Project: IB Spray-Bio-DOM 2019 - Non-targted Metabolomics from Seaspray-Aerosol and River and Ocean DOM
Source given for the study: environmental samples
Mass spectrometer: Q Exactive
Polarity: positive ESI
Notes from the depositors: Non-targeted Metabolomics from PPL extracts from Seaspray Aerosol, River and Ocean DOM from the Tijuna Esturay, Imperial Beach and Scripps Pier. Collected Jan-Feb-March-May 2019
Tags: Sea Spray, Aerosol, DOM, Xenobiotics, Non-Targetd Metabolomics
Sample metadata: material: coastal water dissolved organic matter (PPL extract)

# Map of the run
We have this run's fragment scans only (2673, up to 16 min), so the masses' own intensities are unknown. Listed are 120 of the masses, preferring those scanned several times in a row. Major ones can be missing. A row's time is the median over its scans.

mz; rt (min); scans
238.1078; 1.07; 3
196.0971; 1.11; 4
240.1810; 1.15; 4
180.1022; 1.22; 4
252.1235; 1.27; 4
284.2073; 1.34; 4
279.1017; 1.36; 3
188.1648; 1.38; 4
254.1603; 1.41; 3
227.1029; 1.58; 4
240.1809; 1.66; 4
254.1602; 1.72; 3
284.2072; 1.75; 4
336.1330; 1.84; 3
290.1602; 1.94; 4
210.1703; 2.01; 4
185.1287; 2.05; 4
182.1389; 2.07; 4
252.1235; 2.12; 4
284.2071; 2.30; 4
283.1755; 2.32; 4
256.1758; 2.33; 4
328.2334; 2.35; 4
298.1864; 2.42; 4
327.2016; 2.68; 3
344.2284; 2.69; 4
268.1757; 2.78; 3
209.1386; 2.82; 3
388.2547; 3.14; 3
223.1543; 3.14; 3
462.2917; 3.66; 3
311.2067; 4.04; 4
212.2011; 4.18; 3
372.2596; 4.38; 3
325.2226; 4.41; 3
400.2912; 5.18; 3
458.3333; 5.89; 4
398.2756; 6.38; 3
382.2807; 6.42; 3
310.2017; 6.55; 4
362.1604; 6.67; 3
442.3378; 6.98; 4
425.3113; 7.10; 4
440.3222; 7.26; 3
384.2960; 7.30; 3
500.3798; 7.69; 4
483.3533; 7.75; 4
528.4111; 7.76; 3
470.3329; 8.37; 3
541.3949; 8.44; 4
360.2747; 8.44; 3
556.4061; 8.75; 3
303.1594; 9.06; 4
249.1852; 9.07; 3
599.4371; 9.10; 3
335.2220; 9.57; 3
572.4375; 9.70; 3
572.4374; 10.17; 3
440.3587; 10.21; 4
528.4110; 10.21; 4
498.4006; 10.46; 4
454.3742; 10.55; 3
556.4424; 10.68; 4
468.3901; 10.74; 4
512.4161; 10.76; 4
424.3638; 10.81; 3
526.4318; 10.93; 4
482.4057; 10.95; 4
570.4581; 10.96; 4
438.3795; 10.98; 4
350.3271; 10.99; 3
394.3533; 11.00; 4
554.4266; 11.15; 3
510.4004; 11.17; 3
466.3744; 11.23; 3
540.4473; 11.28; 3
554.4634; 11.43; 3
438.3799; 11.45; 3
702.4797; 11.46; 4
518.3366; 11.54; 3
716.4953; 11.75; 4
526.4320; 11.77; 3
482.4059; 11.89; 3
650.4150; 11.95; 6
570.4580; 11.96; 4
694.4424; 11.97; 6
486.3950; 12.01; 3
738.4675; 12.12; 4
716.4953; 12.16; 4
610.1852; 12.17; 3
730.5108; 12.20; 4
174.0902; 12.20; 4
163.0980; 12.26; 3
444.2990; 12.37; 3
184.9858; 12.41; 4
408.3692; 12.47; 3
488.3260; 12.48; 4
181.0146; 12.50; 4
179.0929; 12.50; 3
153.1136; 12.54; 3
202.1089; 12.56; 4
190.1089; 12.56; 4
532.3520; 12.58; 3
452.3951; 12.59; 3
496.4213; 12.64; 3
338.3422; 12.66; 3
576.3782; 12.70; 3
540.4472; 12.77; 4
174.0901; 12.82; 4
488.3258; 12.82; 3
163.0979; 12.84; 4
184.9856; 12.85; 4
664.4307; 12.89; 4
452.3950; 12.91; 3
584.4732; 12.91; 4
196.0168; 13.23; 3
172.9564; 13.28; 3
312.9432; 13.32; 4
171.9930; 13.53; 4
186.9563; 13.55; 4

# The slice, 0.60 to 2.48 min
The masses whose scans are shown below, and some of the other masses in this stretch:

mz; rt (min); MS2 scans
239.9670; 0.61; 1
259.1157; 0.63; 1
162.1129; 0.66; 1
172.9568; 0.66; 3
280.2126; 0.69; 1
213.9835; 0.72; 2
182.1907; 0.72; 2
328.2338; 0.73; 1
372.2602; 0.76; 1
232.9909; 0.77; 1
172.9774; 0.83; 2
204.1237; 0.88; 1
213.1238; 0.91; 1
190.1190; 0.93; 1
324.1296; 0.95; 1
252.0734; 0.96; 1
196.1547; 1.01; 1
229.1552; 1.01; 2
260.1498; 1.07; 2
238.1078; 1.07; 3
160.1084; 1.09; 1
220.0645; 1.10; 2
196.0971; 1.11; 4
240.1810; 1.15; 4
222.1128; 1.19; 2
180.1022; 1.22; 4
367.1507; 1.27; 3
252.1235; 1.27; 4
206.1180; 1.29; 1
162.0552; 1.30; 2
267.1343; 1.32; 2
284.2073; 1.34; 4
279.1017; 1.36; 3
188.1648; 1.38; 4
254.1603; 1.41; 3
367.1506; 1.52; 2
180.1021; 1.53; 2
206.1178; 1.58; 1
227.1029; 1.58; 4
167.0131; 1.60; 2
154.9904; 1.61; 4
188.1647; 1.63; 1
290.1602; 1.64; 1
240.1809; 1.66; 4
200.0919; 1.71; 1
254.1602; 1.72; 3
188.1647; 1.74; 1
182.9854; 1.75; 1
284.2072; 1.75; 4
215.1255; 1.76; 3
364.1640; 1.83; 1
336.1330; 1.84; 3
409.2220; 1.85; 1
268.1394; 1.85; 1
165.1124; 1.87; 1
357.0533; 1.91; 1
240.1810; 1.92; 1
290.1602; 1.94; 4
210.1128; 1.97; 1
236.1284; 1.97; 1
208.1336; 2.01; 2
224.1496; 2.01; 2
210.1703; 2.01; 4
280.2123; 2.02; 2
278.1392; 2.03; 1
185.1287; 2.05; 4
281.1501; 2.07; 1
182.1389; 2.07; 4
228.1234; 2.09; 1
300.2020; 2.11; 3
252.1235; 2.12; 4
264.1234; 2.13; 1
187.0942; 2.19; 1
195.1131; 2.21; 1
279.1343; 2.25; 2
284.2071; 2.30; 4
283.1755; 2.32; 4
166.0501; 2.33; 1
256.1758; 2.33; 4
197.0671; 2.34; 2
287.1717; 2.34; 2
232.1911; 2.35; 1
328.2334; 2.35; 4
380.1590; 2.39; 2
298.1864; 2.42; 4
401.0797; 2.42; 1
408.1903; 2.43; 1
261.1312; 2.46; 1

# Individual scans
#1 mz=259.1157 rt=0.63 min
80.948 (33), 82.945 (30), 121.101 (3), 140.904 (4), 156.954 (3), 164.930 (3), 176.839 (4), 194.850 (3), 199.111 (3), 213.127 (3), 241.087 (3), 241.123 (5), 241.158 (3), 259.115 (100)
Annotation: Not annotated.

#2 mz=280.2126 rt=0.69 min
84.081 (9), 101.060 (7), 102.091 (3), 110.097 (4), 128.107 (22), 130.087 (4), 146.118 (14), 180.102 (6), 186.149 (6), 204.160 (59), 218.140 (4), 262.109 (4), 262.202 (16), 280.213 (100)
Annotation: Ion C13H30NO5+, likely [M+H]+ of C13H29NO5; structure open. (p = 0.90).
Peaks:
  84.081: C5H10N+
  101.060: C5H9O2+
  102.091: C5H12NO+
  110.097: C7H12N+
  128.107: C7H14NO+
  130.087: C6H12NO2+
  146.118: C7H16NO2+
  186.149: C10H20NO2+
  204.160: C10H22NO3+ loss of C3H8O2
  218.140: C10H20NO4+
  262.202: C13H28NO4+ loss of H2O
  280.213: C13H30NO5+ (precursor)

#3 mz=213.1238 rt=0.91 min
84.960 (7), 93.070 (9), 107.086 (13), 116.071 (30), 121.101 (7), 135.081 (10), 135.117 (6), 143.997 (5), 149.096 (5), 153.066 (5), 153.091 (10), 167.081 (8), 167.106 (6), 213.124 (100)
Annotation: Ion C10H17N2O3+, likely [M+H]+ of C10H16N2O3; structure open. (p = 0.77).
Chance of each structure for C10H16N2O3 [M+H]+:
  Pro-Pro, O=C(O)C1CCCN1C(=O)C1CCCN1 (14%)
  not listed (86%)
Peaks:
  93.070: C7H9+
  107.086: C8H11+
  116.071: C5H10NO2+ loss of C5H7NO
  121.101: C9H13+ loss of CH4N2O3
  135.081: C9H11O+ loss of CH6N2O2
  153.066: C7H9N2O2+ loss of C3H8O
  153.091: C9H13O2+ loss of CH4N2O
  167.081: C8H11N2O2+ loss of C2H6O
  213.124: C10H17N2O3+ (precursor)

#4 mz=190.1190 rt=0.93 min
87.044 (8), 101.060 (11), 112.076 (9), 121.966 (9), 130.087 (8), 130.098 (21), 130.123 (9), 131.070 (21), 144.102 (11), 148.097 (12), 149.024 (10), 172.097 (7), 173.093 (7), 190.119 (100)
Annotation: Ion C7H16N3O3+, likely [M+H]+ of C7H15N3O3; structure open. (p = 0.72).
Peaks:
  87.044: C4H7O2+
  101.060: C5H9O2+ loss of C2H7N3O
  112.076: C6H10NO+ loss of CH6N2O2
  130.087: C6H12NO2+ loss of CH4N2O
  130.098: C5H12N3O+ loss of C2H4O2
  131.070: C6H11O3+ loss of CH5N3
  148.097: C6H14NO3+ loss of CH2N2
  173.093: C7H13N2O3+ loss of NH3
  190.119: C7H16N3O3+ (precursor)

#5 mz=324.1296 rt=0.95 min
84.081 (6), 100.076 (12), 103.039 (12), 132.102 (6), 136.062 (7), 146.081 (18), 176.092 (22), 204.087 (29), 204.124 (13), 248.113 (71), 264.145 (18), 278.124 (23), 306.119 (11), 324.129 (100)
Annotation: Ion C12H22NO9+, likely [M+H]+ of C12H21NO9; structure open. (p = 0.75).
Peaks:
  84.081: C5H10N+
  100.076: C5H10NO+
  103.039: C4H7O3+
  132.102: C6H14NO2+
  146.081: C6H12NO3+
  176.092: C7H14NO4+
  204.087: C8H14NO5+
  204.124: C9H18NO4+
  248.113: C10H18NO6+ loss of C2H4O3
  278.124: C11H20NO7+ loss of CH2O2
  306.119: C12H20NO8+ loss of H2O
  324.129: C12H22NO9+ (precursor)

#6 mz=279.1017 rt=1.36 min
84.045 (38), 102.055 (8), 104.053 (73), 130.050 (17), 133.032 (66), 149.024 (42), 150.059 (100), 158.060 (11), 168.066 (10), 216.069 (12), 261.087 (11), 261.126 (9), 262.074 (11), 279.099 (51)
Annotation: Formula C10H18N2O5S, ion [M+H]+. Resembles gamma-Glutamylmethionine (CSCCC(NC(=O)CCC(N)C(=O)O)C(=O)O) but not peak for peak; possibly an isomer.
Peaks:
  84.045: C4H6NO+
  102.055: C4H8NO2+
  104.053: C4H10NS+
  130.050: C5H8NO3+
  133.032: C5H9O2S+
  150.059: C5H12NO2S+
  168.066: C8H10NO3+
  216.069: C9H14NO3S+ loss of CH5NO2
  262.074: C10H16NO5S+ loss of NH3
  279.099: C10H19N2O5S+ (precursor)

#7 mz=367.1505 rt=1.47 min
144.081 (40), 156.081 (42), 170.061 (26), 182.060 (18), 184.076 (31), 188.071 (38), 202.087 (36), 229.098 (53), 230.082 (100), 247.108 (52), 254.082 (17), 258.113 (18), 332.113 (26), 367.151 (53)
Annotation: C17H23N2O7+ fits the precursor's mass; [M+H]+ of C17H22N2O7. Structure not assigned.
Peaks:
  144.081: C10H10N+
  156.081: C11H10N+
  170.061: C11H8NO+
  182.060: C12H8NO+
  184.076: C12H10NO+
  188.071: C11H10NO2+
  202.087: C12H12NO2+
  229.098: C13H13N2O2+
  230.082: C13H12NO3+
  247.108: C13H15N2O3+
  254.082: C15H12NO3+
  258.113: C15H16NO3+
  332.113: C17H18NO6+ loss of H2O + NH3
  367.151: C17H23N2O7+ (precursor)

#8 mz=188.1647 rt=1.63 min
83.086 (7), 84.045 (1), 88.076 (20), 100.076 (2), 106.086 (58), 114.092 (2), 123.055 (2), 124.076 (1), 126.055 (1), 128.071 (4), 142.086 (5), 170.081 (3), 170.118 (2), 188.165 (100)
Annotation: Tentatively Cyclohexyldiethanolamine, OCCN(CCO)C1CCCCC1 (C10H21NO2, [M+H]+). (p = 0.68).
Chance of each structure for C10H21NO2 [M+H]+:
  Cyclohexyldiethanolamine, OCCN(CCO)C1CCCCC1 (68%)
  not listed (32%)
Peaks:
  83.086: C6H11+
  88.076: C4H10NO+
  106.086: C4H12NO2+ loss of C6H10
  188.165: C10H22NO2+ (precursor)

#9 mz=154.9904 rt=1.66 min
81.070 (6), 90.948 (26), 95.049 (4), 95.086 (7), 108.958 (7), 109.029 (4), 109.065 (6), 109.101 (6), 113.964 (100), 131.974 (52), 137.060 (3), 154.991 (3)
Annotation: Reads as iron adduct ion (FeC4H7N2O+). (p = 0.92)

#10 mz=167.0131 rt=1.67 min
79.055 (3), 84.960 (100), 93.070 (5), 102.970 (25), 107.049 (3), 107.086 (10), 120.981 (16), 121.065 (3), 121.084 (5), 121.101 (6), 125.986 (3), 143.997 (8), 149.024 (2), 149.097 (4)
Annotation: Likely inorganic or metal-containing ion. (p = 0.80)

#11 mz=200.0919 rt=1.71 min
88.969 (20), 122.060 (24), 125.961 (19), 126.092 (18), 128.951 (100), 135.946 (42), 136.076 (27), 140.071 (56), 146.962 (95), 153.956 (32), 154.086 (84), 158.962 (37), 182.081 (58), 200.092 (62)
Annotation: Composition C9H14NO4+; not identified further.

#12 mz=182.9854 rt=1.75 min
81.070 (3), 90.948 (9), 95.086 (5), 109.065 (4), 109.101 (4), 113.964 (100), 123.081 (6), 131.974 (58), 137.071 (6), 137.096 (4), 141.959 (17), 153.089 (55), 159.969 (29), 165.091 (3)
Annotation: Reads as iron adduct ion (FeC5H7N2O2+). A better scan would help confirm this. (p = 0.84)

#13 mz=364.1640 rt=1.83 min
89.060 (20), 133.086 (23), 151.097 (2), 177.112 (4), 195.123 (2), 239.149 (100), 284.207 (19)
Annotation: Ranked ion formulas (unconfirmed): C14H27N3O6P+, score 0.26. Losses from the precursor: SO3 to 284.207. Fragments with one fitting formula: 133.086 C6H13O3+, 89.060 C4H9O2+.

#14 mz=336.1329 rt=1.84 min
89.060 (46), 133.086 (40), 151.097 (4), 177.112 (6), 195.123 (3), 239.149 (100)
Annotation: Tentatively O=S(=O)(O)OCCOCCOCCOCCOCCO (C10H22O9S, [M+NH4]+). (p = 0.69).
Chance of each structure for C10H22O9S [M+NH4]+:
  O=S(=O)(O)OCCOCCOCCOCCOCCO (69%)
  not listed (31%)
Peaks:
  89.060: C4H9O2+
  133.086: C6H13O3+
  151.097: C6H15O4+
  177.112: C8H17O4+
  239.149: C10H23O6+ loss of H3NO3S

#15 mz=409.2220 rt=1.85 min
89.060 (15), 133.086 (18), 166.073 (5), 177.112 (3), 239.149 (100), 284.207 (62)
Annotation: Fragments with one fitting formula: 133.086 C6H13O3+, 89.060 C4H9O2+.

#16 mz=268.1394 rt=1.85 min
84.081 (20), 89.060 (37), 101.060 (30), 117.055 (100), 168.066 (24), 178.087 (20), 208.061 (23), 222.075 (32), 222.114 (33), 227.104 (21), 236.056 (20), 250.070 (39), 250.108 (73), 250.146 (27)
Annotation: Tentative composition C10H22NO7+. The call may need more than this one scan.

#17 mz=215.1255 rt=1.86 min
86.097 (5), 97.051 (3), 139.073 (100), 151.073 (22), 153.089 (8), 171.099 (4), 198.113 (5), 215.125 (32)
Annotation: [M+H]+ of C7H14N6O2; a weak lead is 2-N,4-N-bis(methoxymethyl)-1,3,5-triazine-2,4,6-triamine, COCNc1nc(N)nc(NCOC)n1 or something close to it. (p = 0.51)

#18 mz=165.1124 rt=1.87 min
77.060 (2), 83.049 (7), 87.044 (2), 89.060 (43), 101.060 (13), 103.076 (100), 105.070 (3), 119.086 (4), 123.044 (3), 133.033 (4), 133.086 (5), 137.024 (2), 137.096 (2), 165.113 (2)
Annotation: [M+H]+ of C7H16O4, probably Triethylene glycol monomethyl ether, COCCOCCOCCO. (p = 0.72).
Chance of each structure for C7H16O4 [M+H]+:
  Triethylene glycol monomethyl ether, COCCOCCOCCO (72%)
  not listed (28%)
Peaks:
  83.049: C5H7O+
  89.060: C4H9O2+ loss of C3H8O2
  101.060: C5H9O2+
  103.076: C5H11O2+ from *CCOCCOC
  133.086: C6H13O3+ loss of CH4O
  165.113: C7H17O4+ (precursor)

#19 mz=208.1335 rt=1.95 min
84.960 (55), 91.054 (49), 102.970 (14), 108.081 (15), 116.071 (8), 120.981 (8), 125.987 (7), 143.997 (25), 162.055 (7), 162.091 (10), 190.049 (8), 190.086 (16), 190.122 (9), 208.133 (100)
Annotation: Composition C12H18NO2+; not identified further.

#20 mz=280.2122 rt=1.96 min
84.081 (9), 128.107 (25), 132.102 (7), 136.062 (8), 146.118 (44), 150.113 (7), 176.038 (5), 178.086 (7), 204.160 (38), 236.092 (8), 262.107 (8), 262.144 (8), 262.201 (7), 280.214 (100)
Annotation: Ion C13H30NO5+, likely [M+H]+ of C13H29NO5; structure open. (p = 0.80).
Peaks:
  84.081: C5H10N+
  128.107: C7H14NO+
  132.102: C6H14NO2+
  146.118: C7H16NO2+
  150.113: C6H16NO3+
  204.160: C10H22NO3+ loss of C3H8O2
  262.201: C13H28NO4+ loss of H2O
  280.214: C13H30NO5+ (precursor)

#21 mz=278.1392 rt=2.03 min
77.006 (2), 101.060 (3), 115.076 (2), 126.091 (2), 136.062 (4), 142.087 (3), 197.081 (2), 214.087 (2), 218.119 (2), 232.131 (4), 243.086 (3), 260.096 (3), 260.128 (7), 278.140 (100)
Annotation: Tentative composition C15H20NO4+. (p = 0.84).
Peaks:
  101.060: C5H9O2+
  115.076: C6H11O2+
  126.091: C7H12NO+
  142.087: C7H12NO2+
  197.081: C10H13O4+ loss of C5H7N
  214.087: C13H12NO2+
  218.119: C13H16NO2+ loss of C2H4O2
  260.128: C15H18NO3+ loss of H2O
  278.140: C15H20NO4+ (precursor)

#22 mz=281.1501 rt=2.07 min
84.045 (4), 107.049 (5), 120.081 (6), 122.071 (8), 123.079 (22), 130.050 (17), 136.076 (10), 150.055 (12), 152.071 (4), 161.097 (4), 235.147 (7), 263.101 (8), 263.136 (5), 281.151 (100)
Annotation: Composition C14H21N2O4+; not identified further. A better scan would help confirm this. (p = 0.97).
Peaks:
  84.045: C4H6NO+
  107.049: C7H7O+
  120.081: C8H10N+
  130.050: C5H8NO3+
  136.076: C8H10NO+
  150.055: C8H8NO2+
  152.071: C8H10NO2+
  161.097: C11H13O+
  281.151: C14H21N2O4+ (precursor)

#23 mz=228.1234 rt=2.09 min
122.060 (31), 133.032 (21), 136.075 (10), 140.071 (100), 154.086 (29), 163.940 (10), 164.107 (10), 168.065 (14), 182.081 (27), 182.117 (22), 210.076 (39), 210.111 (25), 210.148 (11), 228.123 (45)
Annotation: Ion C11H18NO4+, likely [M+H]+ of C11H17NO4; structure open. (p = 0.83).
Peaks:
  122.060: C7H8NO+
  136.075: C8H10NO+ loss of C3H8O3
  140.071: C7H10NO2+ loss of C4H8O2
  154.086: C8H12NO2+ loss of C3H6O2
  164.107: C10H14NO+ loss of CH2O2 + H2O
  168.065: C8H10NO3+ loss of C3H8O
  182.081: C9H12NO3+ loss of C2H6O
  182.117: C10H16NO2+ loss of CH2O2
  228.123: C11H18NO4+ (precursor)

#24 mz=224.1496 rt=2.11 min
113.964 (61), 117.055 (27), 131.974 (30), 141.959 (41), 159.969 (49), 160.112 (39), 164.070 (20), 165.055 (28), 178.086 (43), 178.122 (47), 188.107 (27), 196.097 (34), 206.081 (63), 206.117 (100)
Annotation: Not annotated.

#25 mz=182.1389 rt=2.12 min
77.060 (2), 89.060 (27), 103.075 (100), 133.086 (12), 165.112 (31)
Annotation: [M+NH4]+ of C7H16O4, probably Triethylene glycol monomethyl ether, COCCOCCOCCO. (p = 0.80). Likely class: Organooxygen compounds.
Chance of each structure for C7H16O4 [M+NH4]+:
  Triethylene glycol monomethyl ether, COCCOCCOCCO (80%)
  not listed (20%)
Peaks:
  89.060: C4H9O2+
  103.075: C5H11O2+ from *CCOCCOC
  133.086: C6H13O3+
  165.112: C7H17O4+ loss of NH3

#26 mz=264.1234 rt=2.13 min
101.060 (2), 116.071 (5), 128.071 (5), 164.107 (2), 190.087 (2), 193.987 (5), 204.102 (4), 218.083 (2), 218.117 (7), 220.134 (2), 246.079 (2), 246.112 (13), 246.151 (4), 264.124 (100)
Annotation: Ion C14H18NO4+, likely [M+H]+ of C14H17NO4; structure open. (p = 0.80).
Peaks:
  101.060: C5H9O2+
  116.071: C5H10NO2+
  128.071: C6H10NO2+
  164.107: C10H14NO+
  190.087: C11H12NO2+ loss of C3H6O2
  204.102: C12H14NO2+ loss of C2H4O2
  218.117: C13H16NO2+ loss of CH2O2
  220.134: C13H18NO2+ loss of CO2
  246.112: C14H16NO3+ loss of H2O
  264.124: C14H18NO4+ (precursor)

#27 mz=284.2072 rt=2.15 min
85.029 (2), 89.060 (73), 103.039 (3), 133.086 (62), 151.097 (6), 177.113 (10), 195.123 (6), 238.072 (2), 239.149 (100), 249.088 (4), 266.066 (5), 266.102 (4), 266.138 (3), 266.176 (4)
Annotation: Tentatively 3,6,9,12,15-Pentaoxaheptadecan-1-ol, CCOCCOCCOCCOCCOCCO (C12H26O6, [M+NH4]+). (p = 0.53).
Chance of each structure for C12H26O6 [M+NH4]+:
  3,6,9,12,15-Pentaoxaheptadecan-1-ol, CCOCCOCCOCCOCCOCCO (53%)
  not listed (47%)
Peaks:
  89.060: C4H9O2+
  133.086: C6H13O3+
  151.097: C6H15O4+
  195.123: C8H19O5+ loss of C4H11NO
  239.149: C10H23O6+ loss of C2H7N

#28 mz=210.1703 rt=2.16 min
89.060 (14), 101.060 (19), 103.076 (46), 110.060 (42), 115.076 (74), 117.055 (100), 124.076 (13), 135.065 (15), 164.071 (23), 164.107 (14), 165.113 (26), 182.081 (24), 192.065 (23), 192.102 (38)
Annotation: Composition C9H24NO4+; not identified further. A better scan would help confirm this.

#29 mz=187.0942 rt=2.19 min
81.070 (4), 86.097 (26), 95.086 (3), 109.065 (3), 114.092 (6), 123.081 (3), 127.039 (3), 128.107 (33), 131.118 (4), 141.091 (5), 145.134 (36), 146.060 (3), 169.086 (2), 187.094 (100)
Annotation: Fragments with one fitting formula: 127.039 C6H7O3+, 114.092 C6H12NO+.

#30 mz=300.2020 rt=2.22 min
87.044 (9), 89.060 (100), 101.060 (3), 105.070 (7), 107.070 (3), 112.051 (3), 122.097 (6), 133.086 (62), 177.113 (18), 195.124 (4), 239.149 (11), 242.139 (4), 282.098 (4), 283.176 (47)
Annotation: [M+NH4]+ of C12H26O7, probably Hexaethylene glycol, OCCOCCOCCOCCOCCOCCO. (p = 0.76).
Chance of each structure for C12H26O7 [M+NH4]+:
  Hexaethylene glycol, OCCOCCOCCOCCOCCOCCO (76%)
  not listed (24%)
Peaks:
  87.044: C4H7O2+
  89.060: C4H9O2+ from *CCOCCO
  105.070: C8H9+
  133.086: C6H13O3+ from *CCOCCOCCO
  239.149: C10H23O6+ from *OCCOCCOCCOCCOCCO
  283.176: C12H27O7+ loss of NH3

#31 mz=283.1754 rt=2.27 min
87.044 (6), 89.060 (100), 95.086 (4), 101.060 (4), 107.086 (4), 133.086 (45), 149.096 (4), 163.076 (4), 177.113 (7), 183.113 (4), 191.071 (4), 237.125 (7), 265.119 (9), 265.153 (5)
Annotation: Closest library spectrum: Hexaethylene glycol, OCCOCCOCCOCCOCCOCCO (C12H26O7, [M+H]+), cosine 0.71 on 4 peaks; too weak to name it. Ranked ion formulas (unconfirmed): C12H27O7+, score 0.48. Fragments with one fitting formula: 133.086 C6H13O3+, 89.060 C4H9O2+.

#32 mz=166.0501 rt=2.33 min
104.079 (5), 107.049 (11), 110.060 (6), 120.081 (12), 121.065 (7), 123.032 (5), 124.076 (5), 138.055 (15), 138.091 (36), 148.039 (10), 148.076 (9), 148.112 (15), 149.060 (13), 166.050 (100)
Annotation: Tentative composition C8H8NO3+.

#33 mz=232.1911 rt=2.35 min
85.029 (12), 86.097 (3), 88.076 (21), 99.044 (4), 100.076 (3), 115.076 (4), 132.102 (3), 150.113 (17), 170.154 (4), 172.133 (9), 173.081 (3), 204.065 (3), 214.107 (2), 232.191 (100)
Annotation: Composition C12H26NO3+; not identified further. A better scan would help confirm this. (p = 0.98).
Peaks:
  85.029: C4H5O2+
  86.097: C5H12N+
  88.076: C4H10NO+
  99.044: C5H7O2+
  100.076: C5H10NO+
  115.076: C6H11O2+
  132.102: C6H14NO2+
  150.113: C6H16NO3+ loss of C6H10
  170.154: C10H20NO+ loss of C2H6O2
  172.133: C9H18NO2+ loss of C3H8O
  232.191: C12H26NO3+ (precursor)

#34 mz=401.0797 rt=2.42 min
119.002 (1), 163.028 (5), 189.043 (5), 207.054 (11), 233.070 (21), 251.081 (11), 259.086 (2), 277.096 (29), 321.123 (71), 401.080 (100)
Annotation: Losses from the precursor: SO3 to 321.123.

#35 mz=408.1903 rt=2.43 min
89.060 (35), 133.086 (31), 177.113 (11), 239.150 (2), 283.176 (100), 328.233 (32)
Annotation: Losses from the precursor: SO3 to 328.233. Fragments with one fitting formula: 133.086 C6H13O3+, 89.060 C4H9O2+.

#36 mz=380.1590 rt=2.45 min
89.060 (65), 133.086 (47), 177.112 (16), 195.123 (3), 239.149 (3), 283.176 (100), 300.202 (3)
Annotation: Tentatively O=S(=O)(O)OCCOCCOCCOCCOCCOCCO (C12H26O10S, [M+NH4]+). (p = 0.63).
Chance of each structure for C12H26O10S [M+NH4]+:
  O=S(=O)(O)OCCOCCOCCOCCOCCOCCO (63%)
  not listed (37%)
Peaks:
  89.060: C4H9O2+
  133.086: C6H13O3+
  177.112: C8H17O4+
  283.176: C12H27O7+ loss of H3NO3S

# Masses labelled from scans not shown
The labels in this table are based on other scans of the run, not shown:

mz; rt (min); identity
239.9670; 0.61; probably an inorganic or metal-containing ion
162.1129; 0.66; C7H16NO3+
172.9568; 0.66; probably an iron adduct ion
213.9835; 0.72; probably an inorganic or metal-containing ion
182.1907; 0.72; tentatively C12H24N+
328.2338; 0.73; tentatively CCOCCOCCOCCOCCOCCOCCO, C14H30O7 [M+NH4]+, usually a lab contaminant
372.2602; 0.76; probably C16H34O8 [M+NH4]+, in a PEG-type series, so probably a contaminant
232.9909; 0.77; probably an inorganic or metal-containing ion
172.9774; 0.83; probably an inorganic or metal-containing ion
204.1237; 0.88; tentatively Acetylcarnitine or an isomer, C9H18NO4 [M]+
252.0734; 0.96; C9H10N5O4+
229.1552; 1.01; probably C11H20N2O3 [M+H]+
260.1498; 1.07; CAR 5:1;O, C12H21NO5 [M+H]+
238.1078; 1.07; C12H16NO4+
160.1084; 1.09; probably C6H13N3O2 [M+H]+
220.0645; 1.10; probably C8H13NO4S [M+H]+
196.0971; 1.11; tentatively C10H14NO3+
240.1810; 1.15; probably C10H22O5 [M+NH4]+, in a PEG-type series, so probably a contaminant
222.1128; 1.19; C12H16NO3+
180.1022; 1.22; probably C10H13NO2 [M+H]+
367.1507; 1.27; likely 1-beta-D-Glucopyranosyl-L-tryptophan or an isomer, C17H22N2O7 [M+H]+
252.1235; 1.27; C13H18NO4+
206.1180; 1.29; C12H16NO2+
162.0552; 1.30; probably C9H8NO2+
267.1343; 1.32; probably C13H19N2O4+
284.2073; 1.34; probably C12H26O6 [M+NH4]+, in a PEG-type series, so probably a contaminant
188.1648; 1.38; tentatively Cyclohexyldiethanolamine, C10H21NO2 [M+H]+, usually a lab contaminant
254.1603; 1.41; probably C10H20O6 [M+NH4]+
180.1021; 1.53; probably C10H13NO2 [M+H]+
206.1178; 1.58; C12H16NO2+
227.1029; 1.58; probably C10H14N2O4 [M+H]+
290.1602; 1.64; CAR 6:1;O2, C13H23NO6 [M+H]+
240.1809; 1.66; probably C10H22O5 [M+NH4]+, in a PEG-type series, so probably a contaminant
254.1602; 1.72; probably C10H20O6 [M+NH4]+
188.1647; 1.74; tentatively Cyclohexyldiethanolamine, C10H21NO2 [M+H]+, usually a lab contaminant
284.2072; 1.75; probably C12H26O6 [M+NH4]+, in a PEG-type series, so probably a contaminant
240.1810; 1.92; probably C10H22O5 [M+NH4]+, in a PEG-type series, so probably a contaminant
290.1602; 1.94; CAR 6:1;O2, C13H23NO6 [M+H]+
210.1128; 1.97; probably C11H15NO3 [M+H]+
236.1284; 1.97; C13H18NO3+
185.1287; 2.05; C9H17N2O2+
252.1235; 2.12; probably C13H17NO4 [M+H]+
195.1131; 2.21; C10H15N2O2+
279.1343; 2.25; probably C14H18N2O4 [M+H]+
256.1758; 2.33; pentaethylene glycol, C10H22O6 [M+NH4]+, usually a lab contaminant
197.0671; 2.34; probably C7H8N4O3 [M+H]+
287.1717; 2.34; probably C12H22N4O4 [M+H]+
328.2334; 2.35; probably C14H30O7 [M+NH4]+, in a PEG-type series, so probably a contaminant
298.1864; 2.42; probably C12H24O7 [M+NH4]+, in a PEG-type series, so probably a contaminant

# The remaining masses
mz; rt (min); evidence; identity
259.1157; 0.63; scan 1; unassigned
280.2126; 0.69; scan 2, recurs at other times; probably C13H29NO5 [M+H]+ (perhaps background, or a peak's tail)
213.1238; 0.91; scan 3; probably C10H16N2O3 [M+H]+
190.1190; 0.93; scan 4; probably C7H15N3O3 [M+H]+
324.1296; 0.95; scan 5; probably C12H21NO9 [M+H]+
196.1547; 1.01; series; probably an ethoxylated polymer, in a series 44.026 Da apart in neutral mass
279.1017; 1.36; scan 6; tentatively gamma-Glutamylmethionine or an isomer, C10H18N2O5S [M+H]+
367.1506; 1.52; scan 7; probably C17H22N2O7 [M+H]+
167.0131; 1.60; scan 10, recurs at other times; probably an inorganic or metal-containing ion (perhaps background, or a peak's tail)
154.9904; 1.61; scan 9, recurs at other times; probably an iron adduct ion (perhaps background, or a peak's tail)
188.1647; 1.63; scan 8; tentatively Cyclohexyldiethanolamine, C10H21NO2 [M+H]+, usually a lab contaminant
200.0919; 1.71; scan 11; probably C9H14NO4+
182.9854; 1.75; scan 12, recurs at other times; probably an iron adduct ion (perhaps background, or a peak's tail)
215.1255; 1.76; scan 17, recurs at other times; tentatively 2-N,4-N-bis(methoxymethyl)-1,3,5-triazine-2,4,6-triamine or an isomer, C7H14N6O2 [M+H]+, usually a lab contaminant (perhaps background, or a peak's tail)
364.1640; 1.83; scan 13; unassigned
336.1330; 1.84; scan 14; tentatively O=S(=O)(O)OCCOCCOCCOCCOCCO, C10H22O9S [M+NH4]+, usually a lab contaminant
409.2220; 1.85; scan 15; unassigned
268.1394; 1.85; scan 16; tentatively C10H22NO7+
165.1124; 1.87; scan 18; likely Triethylene glycol monomethyl ether, C7H16O4 [M+H]+, usually a lab contaminant
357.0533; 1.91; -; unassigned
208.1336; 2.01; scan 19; probably C12H18NO2+
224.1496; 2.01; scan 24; unassigned
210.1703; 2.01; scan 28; probably C9H24NO4+
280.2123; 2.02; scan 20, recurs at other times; probably C13H29NO5 [M+H]+ (perhaps background, or a peak's tail)
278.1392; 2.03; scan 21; tentatively C15H20NO4+
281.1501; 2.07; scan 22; probably C14H21N2O4+
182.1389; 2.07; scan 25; likely Triethylene glycol monomethyl ether, C7H16O4 [M+NH4]+, usually a lab contaminant
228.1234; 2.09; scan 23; probably C11H17NO4 [M+H]+
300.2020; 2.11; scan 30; likely Hexaethylene glycol, C12H26O7 [M+NH4]+, usually a lab contaminant
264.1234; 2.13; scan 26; probably C14H17NO4 [M+H]+
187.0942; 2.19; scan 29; unassigned
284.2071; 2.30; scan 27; tentatively 3,6,9,12,15-Pentaoxaheptadecan-1-ol, C12H26O6 [M+NH4]+, usually a lab contaminant
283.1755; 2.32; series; probably an ethoxylated polymer, in a series 44.026 Da apart in neutral mass
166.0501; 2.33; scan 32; tentatively C8H8NO3+
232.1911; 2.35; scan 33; probably C12H26NO3+
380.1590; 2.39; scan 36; tentatively O=S(=O)(O)OCCOCCOCCOCCOCCOCCO, C12H26O10S [M+NH4]+, usually a lab contaminant
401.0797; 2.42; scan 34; unassigned
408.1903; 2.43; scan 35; unassigned
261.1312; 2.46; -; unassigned